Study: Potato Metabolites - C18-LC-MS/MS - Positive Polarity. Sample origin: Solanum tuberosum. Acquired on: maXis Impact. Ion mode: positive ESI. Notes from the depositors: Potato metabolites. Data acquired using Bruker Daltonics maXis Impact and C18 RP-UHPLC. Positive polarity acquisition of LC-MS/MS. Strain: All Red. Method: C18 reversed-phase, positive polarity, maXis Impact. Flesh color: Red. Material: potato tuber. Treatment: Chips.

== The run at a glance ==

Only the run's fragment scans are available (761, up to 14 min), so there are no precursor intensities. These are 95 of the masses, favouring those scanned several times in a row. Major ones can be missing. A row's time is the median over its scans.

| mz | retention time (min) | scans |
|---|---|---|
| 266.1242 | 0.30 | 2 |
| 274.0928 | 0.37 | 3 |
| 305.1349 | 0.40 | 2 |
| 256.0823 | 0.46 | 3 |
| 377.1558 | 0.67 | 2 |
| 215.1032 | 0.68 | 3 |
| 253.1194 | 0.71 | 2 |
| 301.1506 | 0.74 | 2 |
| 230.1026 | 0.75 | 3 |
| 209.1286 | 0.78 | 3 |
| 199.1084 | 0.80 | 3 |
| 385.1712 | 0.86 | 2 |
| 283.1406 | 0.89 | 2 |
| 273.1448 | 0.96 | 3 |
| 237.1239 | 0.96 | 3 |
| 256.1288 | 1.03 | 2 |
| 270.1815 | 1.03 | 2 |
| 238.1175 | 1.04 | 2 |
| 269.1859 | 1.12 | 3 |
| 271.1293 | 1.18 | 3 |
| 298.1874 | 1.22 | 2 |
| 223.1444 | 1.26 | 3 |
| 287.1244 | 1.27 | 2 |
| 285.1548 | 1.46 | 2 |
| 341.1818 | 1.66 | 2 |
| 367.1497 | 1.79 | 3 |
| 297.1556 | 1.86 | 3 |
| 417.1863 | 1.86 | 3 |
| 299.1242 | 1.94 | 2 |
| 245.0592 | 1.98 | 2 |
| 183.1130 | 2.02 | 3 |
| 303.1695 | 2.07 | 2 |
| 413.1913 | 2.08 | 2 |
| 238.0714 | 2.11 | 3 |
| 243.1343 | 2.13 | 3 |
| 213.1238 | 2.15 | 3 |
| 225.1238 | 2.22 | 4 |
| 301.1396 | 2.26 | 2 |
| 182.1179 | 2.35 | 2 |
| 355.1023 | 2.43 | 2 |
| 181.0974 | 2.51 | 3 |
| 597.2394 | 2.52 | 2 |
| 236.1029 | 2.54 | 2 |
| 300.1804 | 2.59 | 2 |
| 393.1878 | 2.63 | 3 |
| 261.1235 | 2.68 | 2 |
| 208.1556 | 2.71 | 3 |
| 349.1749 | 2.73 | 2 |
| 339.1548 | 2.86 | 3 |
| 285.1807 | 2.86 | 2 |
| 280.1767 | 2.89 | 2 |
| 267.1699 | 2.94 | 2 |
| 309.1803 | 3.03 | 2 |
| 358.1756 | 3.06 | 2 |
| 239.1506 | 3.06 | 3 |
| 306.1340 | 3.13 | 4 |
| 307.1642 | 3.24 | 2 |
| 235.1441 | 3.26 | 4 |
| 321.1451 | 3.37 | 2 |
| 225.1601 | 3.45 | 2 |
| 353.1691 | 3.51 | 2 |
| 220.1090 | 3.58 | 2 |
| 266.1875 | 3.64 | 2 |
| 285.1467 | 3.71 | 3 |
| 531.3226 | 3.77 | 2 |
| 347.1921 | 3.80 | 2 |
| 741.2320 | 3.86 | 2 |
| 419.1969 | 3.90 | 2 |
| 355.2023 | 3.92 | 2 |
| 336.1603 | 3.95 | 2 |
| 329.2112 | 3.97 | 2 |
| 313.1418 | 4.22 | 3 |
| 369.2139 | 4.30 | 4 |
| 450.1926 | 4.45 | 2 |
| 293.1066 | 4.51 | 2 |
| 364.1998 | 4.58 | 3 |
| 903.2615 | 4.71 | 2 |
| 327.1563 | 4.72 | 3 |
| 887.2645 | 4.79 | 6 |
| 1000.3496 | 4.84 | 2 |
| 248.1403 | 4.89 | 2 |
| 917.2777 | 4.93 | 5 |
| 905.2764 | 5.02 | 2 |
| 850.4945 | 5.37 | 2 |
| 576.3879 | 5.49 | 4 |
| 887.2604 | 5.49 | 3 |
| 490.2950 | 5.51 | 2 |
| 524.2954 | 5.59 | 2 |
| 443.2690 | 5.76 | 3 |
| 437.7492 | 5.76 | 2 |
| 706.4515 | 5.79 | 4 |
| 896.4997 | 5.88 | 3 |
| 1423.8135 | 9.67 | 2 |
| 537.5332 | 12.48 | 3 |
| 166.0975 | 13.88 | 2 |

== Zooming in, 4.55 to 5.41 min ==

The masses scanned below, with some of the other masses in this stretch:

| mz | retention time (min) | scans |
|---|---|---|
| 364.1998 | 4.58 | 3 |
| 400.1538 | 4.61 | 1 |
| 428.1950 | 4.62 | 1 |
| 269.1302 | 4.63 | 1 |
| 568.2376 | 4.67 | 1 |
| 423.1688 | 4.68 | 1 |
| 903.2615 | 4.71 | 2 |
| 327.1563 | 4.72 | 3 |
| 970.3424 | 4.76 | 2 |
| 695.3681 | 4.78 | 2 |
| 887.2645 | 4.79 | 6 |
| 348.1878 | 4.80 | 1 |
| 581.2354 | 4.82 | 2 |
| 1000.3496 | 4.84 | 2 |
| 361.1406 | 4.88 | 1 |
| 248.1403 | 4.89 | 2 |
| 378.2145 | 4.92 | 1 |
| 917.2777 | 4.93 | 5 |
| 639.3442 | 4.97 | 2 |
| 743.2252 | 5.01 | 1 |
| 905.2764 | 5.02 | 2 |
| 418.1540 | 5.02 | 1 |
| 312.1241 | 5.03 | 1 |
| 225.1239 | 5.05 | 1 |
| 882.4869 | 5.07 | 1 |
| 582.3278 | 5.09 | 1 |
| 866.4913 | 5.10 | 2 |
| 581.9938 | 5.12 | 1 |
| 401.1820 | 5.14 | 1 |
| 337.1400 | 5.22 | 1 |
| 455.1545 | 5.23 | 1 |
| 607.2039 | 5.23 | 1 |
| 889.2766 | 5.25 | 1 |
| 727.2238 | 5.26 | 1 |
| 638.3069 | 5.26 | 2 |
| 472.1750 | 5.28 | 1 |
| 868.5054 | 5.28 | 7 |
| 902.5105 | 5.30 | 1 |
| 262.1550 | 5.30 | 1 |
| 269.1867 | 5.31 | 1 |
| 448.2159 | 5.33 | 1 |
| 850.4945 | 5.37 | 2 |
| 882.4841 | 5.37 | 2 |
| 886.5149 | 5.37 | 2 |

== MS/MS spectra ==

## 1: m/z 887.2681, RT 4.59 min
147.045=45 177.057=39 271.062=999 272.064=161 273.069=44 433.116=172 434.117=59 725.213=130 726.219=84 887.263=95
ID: Ion C42H47O21+, likely [M]+ of C42H47O21; structure open. Confidence 0.89.
Ranked candidates for C42H47O21 [M]+: Pelargonidin 3-(4'''-p-coumarylrutinoside)-5-glucoside, CC1OC(OCC2OC(Oc3cc4c(OC5OC(CO)C(O)C(O)C5O)cc(O)cc4[o+]c3-c3ccc(O)cc3)C(O)C(O)C2O)C(O)C(O)C1OC(=O)C=Cc1ccc(O)cc1 0.46; not listed 0.54
Fragment ions: 271.062 C15H11O5+; 433.116 C14H25O15+; 887.263 precursor

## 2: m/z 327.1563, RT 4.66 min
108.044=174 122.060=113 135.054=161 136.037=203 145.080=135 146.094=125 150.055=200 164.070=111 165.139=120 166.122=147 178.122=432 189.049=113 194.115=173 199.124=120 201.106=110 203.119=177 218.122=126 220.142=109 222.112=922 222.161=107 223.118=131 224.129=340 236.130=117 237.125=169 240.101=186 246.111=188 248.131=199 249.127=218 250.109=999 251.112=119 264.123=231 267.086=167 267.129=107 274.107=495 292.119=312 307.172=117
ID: Tentative composition C15H23N2O6+. A better scan would help confirm this. Confidence 0.73.
Fragment ions: 108.044 C6H6NO+; 122.060 C7H8NO+; 150.055 C8H8NO2+ loss of C7H15NO4; 164.070 C9H10NO2+ loss of C6H13NO4; 165.139 C10H17N2+ loss of C5H6O6; 166.122 C10H16NO+ loss of C5H7NO5; 178.122 C11H16NO+ loss of C4H7NO5; 199.124 C13H15N2+; 203.119 C12H15N2O+ loss of C3H8O5; 222.112 C12H16NO3+ loss of C3H7NO3; 222.161 C14H22O2+•; 223.118 C9H19O6+ loss of C6H4N2; 224.129 C12H18NO3+ loss of C3H5NO3; 237.125 C12H17N2O3+ loss of C3H6O3; 246.111 C14H16NO3+; 264.123 C14H18NO4+ loss of CH5NO2; 267.086 C13H15O6+ loss of C2H8N2; 274.107 C15H16NO4+ loss of 2 H2O + NH3; 292.119 C15H18NO5+ loss of H2O + NH3

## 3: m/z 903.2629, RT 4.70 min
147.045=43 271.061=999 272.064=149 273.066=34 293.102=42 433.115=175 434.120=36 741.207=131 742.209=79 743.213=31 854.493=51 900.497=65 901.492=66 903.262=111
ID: Ion C42H47O22+, likely [M]+ of C42H47O22; structure open. Confidence 0.81. Likely class: Flavonoids. A better scan would help confirm this.
Fragment ions: 147.045 C9H7O2+; 271.061 C15H11O5+; 293.102 C15H17O6+; 433.115 C21H21O10+; 903.262 precursor

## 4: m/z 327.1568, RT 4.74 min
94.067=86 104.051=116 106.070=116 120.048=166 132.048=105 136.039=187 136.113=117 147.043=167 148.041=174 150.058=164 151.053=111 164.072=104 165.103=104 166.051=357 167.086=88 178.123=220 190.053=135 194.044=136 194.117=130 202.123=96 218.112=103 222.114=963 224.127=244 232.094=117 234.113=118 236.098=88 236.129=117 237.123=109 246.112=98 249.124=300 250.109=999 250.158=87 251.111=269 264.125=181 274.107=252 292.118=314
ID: Ion C15H23N2O6+, likely [M+H]+ of C15H22N2O6; structure open. Confidence 0.71.
Fragment ions: 136.039 C7H6NO2+ loss of C8H17NO4; 136.113 C9H14N+ loss of C6H9NO6; 147.043 C9H7O2+ loss of C6H16N2O4; 151.053 C12H7+; 165.103 C9H13N2O+ loss of C6H10O5; 166.051 C11H6N2+•; 167.086 C13H11+; 178.123 C11H16NO+ loss of C4H7NO5; 194.044 C9H8NO4+ loss of C6H15NO2; 194.117 C11H16NO2+ loss of C4H7NO4; 202.123 C13H16NO+ loss of C2H7NO5; 224.127 C12H18NO3+ loss of C3H5NO3; 234.113 C13H16NO3+ loss of C2H7NO3; 236.129 C13H18NO3+ loss of C2H5NO3; 237.123 C12H17N2O3+ loss of C3H6O3; 246.112 C14H16NO3+; 249.124 C13H17N2O3+ loss of C2H6O3; 250.109 C13H16NO4+ loss of C2H7NO2; 274.107 C15H16NO4+ loss of 2 H2O + NH3; 292.118 C15H18NO5+ loss of H2O + NH3

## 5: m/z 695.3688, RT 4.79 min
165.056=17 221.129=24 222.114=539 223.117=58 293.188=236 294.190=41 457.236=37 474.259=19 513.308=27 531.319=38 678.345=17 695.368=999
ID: Ion C37H51N4O9+, likely [M+H]+ of C37H50N4O9; structure open. Confidence 0.99. Likely class: Phenols.
Ranked candidates for C37H50N4O9 [M+H]+: NCCCN(CCCCN(CCCNC(=O)CCc1ccc(O)c(O)c1)C(=O)CCc1ccc(O)c(O)c1)C(=O)CCc1ccc(O)c(O)c1 0.19; O=C(CCc1ccc(O)c(O)c1)NCCCNCCCCN(CCCNC(=O)CCc1ccc(O)c(O)c1)C(=O)CCc1ccc(O)c(O)c1 (in silico) 0.19; not listed 0.62
Fragment ions: 221.129 C12H17N2O2+; 222.114 C15H14N2+•; 695.368 precursor

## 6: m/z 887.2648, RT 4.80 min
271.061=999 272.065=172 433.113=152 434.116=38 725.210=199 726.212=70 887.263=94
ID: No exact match. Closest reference: a known compound, COc1cc(-c2[o+]c3cccc(OC4OC(CO)C(O)C(O)C4O)c3cc2OC2OC(COC3OC(C)C(OC(=O)C=Cc4ccc(O)cc4)C(O)C3O)C(O)C(O)C2O)cc(O)c1O ([M]+ 917.2710), shifted by -30.0106 (-CH2O). That gives C42H47O21+.
Fragment ions: 271.061 C15H11O5+; 433.113 C21H21O10+; 887.263 precursor

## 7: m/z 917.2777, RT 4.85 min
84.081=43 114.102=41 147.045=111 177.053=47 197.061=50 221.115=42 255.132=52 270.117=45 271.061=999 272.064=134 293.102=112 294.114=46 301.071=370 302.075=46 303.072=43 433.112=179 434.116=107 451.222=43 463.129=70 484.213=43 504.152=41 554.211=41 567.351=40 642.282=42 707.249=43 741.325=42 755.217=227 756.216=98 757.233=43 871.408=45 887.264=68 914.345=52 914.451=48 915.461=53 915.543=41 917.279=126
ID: [M]+ of C43H49O22; a weak lead is Pelargonidin 3-(4'''-feruloylrutinoside)-5-glucoside, COc1cc(C=CC(=O)OC2C(C)OC(OCC3OC(Oc4cc5c(OC6OC(CO)C(O)C(O)C6O)cc(O)cc5[o+]c4-c4ccc(O)cc4)C(O)C(O)C3O)C(O)C2O)ccc1O or something close to it. Confidence 0.51. Likely class: Flavonoids.
Ranked candidates for C43H49O22 [M]+: Pelargonidin 3-(4'''-feruloylrutinoside)-5-glucoside, COc1cc(C=CC(=O)OC2C(C)OC(OCC3OC(Oc4cc5c(OC6OC(CO)C(O)C(O)C6O)cc(O)cc5[o+]c4-c4ccc(O)cc4)C(O)C(O)C3O)C(O)C2O)ccc1O 0.14; not listed 0.86
Fragment ions: 147.045 C9H7O2+; 197.061 C13H9O2+; 271.061 C15H11O5+; 293.102 C15H17O6+; 301.071 C16H13O6+; 303.072 C12H15O9+; 433.112 C21H21O10+; 434.116 C28H18O5+•; 755.217 C37H39O17+ loss of C6H10O5; 757.233 C37H41O17+ loss of C6H8O5; 887.264 C42H47O21+ loss of CH2O; 917.279 precursor

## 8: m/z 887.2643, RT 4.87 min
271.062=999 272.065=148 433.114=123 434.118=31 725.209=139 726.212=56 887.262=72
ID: Ion C42H47O21+, likely [M]+ of C42H47O21; structure open. Confidence 0.92.
Ranked candidates for C42H47O21 [M]+: Pelargonidin 3-(4'''-p-coumarylrutinoside)-5-glucoside, CC1OC(OCC2OC(Oc3cc4c(OC5OC(CO)C(O)C(O)C5O)cc(O)cc4[o+]c3-c3ccc(O)cc3)C(O)C(O)C2O)C(O)C(O)C1OC(=O)C=Cc1ccc(O)cc1 0.46; not listed 0.54
Fragment ions: 271.062 C15H11O5+; 433.114 C21H21O10+; 725.209 C36H37O16+ loss of C6H10O5; 887.262 precursor

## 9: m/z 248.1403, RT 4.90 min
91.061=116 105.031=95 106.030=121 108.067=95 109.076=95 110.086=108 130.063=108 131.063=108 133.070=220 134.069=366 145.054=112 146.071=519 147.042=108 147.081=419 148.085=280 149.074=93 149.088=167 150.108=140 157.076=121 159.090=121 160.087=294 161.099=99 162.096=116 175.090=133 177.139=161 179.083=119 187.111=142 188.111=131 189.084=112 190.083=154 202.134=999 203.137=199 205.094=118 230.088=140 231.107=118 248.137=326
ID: The ion is C13H18N3O2+. A better scan would help confirm this.

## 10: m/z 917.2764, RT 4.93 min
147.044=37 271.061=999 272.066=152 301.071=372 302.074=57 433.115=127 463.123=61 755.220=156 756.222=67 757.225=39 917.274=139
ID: [M]+ of C43H49O22; a weak lead is Pelargonidin 3-(4'''-feruloylrutinoside)-5-glucoside, COc1cc(C=CC(=O)OC2C(C)OC(OCC3OC(Oc4cc5c(OC6OC(CO)C(O)C(O)C6O)cc(O)cc5[o+]c4-c4ccc(O)cc4)C(O)C(O)C3O)C(O)C2O)ccc1O or something close to it. Confidence 0.51. Likely class: Flavonoids.
Ranked candidates for C43H49O22 [M]+: Pelargonidin 3-(4'''-feruloylrutinoside)-5-glucoside, COc1cc(C=CC(=O)OC2C(C)OC(OCC3OC(Oc4cc5c(OC6OC(CO)C(O)C(O)C6O)cc(O)cc5[o+]c4-c4ccc(O)cc4)C(O)C(O)C3O)C(O)C2O)ccc1O 0.15; not listed 0.85
Fragment ions: 271.061 C15H11O5+; 301.071 C16H13O6+; 433.115 C21H21O10+; 463.123 C22H23O11+; 755.220 C37H39O17+ loss of C6H10O5; 917.274 precursor

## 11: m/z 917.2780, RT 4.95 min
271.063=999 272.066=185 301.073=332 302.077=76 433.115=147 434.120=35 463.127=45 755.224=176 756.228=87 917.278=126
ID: The ion is C43H49O22+. Much of the strong signal is not assigned to this ion.

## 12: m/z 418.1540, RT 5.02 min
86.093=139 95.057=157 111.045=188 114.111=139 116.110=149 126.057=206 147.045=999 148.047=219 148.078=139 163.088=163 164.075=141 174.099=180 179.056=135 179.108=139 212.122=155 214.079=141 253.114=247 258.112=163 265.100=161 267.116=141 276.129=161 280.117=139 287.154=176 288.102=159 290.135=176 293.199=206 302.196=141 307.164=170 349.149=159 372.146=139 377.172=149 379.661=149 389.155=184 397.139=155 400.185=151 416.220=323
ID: Mass differences fit CH2O2 to 372.146. Low-mass fragments fit 111.045 C6H7O2+.

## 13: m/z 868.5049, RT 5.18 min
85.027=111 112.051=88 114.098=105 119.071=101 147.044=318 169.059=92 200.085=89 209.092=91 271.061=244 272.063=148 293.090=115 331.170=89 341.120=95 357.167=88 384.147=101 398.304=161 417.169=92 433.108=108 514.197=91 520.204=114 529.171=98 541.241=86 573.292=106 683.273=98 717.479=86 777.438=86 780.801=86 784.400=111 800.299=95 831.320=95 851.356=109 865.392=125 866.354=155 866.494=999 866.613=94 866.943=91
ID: Tentative composition C45H74NO15+.

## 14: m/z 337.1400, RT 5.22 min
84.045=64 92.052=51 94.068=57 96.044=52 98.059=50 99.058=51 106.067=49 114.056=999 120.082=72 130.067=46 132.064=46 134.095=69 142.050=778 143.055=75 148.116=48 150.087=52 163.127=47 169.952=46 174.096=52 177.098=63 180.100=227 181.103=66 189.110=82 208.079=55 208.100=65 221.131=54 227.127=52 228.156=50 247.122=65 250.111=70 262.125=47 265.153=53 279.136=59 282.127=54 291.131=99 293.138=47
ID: Low-mass fragments fit 142.050 C6H8NO3+, 120.082 C8H10N+, 114.056 C5H8NO2+, 84.045 C4H6NO+.

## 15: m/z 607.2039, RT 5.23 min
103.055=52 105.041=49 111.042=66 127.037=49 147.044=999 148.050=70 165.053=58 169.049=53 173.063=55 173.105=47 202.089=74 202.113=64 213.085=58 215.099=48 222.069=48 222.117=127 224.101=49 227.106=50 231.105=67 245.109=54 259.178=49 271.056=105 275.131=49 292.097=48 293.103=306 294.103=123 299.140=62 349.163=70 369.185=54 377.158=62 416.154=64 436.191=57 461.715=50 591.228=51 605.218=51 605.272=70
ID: Tentative composition C29H35O14+. Confidence 0.78.
Fragment ions: 147.044 C9H7O2+; 169.049 C8H9O4+; 227.106 C15H15O2+; 293.103 C15H17O6+; 349.163 C19H25O6+; 369.185 C26H25O2+; 377.158 C20H25O7+

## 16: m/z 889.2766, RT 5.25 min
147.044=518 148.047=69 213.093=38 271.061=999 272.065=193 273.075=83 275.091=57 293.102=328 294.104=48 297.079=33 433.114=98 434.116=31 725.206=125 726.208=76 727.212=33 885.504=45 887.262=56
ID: Tentative composition C42H49O21+. This ion alone may not settle the call. Confidence 0.59.
Fragment ions: 147.044 C9H7O2+; 271.061 C15H11O5+; 273.075 C15H13O5+; 275.091 C15H15O5+; 293.102 C15H17O6+; 433.114 C21H21O10+; 725.206 C36H37O16+ loss of C6H12O5

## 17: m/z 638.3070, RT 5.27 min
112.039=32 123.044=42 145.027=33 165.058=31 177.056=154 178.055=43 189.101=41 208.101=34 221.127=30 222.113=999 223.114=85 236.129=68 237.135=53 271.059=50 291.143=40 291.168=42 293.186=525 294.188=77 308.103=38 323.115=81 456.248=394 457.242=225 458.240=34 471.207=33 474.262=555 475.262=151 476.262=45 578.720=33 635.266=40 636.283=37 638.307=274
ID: Tentatively O=C(CCc1ccc(O)c(O)c1)NCCCCN(CCCNC(=O)CCc1ccc(O)c(O)c1)C(=O)CCc1ccc(O)c(O)c1 (C34H43N3O9, [M+H]+). Confidence 0.57.
Ranked candidates for C34H43N3O9 [M+H]+: O=C(CCc1ccc(O)c(O)c1)NCCCCN(CCCNC(=O)CCc1ccc(O)c(O)c1)C(=O)CCc1ccc(O)c(O)c1 0.57; not listed 0.43
Fragment ions: 123.044 C7H7O2+; 177.056 C10H9O3+; 189.101 C11H13N2O+; 222.113 C12H16NO3+; 236.129 C13H18NO3+; 237.135 C10H21O6+; 291.143 C13H23O7+; 291.168 C16H23N2O3+; 293.186 C16H25N2O3+; 456.248 C25H34N3O5+ loss of C9H10O4; 457.242 C23H37O9+ loss of C11H7N3; 638.307 precursor

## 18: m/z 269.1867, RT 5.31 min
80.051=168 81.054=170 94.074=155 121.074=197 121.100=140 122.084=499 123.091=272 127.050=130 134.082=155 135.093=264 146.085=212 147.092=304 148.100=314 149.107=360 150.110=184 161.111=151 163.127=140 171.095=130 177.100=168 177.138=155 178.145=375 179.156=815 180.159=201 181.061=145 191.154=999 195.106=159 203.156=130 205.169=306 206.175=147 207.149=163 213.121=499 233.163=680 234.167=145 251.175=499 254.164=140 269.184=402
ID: Ion C14H25N2O3+, likely [M+H]+ of C14H24N2O3; structure open. Confidence 0.95. Likely class: Diazines.
Fragment ions: 121.100 C9H13+ loss of C5H12N2O3; 122.084 C7H10N2+•; 123.091 C7H11N2+ loss of C7H14O3; 127.050 C5H7N2O2+ loss of C9H18O; 134.082 C5H12NO3+ loss of C9H13N; 147.092 C9H11N2+; 148.100 C9H12N2+•; 149.107 C9H13N2+ loss of C5H12O3; 177.138 C11H17N2+ loss of C3H8O3; 178.145 C8H20NO3+ loss of C6H5N; 191.154 C12H19N2+ loss of C2H6O3; 205.169 C13H21N2+ loss of CH2O2 + H2O; 207.149 C12H19N2O+ loss of C2H6O2; 233.163 C14H21N2O+ loss of 2 H2O; 251.175 C14H23N2O2+ loss of H2O; 254.164 C13H22N2O3+•; 269.184 precursor

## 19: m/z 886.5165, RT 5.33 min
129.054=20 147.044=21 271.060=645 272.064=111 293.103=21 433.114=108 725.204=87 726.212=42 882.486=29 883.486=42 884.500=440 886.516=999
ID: Tentative composition C45H76NO16+. The call may need more than this one scan. Confidence 0.59.
Fragment ions: 271.060 C15H11O5+; 433.114 C21H21O10+; 886.516 precursor

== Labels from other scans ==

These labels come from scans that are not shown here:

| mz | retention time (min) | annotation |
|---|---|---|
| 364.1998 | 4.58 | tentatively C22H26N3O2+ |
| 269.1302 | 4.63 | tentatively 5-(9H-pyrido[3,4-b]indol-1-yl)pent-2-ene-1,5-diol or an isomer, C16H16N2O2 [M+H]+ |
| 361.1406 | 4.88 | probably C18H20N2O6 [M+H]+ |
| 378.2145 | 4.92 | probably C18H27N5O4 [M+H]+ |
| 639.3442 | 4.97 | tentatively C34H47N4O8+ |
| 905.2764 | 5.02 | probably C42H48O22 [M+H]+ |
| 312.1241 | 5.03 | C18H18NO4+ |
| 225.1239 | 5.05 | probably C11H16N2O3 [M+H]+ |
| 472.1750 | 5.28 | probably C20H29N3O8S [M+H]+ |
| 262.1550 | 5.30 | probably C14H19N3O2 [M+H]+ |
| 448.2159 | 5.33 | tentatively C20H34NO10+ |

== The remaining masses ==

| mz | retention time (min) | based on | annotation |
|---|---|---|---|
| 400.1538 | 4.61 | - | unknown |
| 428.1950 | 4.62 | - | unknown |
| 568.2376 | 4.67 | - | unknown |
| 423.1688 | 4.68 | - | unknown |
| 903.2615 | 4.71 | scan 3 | probably C42H47O22 [M]+ |
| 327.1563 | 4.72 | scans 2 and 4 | probably C15H22N2O6 [M+H]+ |
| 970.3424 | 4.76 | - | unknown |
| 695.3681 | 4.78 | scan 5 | probably C37H50N4O9 [M+H]+ |
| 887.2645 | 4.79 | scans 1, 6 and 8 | probably C42H47O21 [M]+ |
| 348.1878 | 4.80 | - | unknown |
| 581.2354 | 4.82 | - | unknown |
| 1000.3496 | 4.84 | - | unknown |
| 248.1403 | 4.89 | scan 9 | probably C13H18N3O2+ |
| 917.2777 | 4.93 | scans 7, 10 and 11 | tentatively Pelargonidin 3-(4'''-feruloylrutinoside)-5-glucoside or an isomer, C43H49O22 [M]+ |
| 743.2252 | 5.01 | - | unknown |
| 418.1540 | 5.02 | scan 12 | unknown |
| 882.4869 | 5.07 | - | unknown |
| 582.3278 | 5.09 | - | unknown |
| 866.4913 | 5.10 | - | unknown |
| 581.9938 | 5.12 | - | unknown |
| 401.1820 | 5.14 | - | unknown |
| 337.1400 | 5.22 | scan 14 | unknown |
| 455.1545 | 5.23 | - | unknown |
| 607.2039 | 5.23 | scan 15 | tentatively C29H35O14+ |
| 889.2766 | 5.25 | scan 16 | tentatively C42H49O21+ |
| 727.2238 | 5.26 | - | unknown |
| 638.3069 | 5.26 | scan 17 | tentatively O=C(CCc1ccc(O)c(O)c1)NCCCCN(CCCNC(=O)CCc1ccc(O)c(O)c1)C(=O)CCc1ccc(O)c(O)c1, C34H43N3O9 [M+H]+ |
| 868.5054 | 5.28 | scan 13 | tentatively C45H74NO15+ |
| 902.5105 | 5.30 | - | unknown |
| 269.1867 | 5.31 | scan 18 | probably C14H24N2O3 [M+H]+ |
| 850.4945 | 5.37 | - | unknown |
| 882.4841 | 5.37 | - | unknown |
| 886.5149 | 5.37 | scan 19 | tentatively C45H76NO16+ |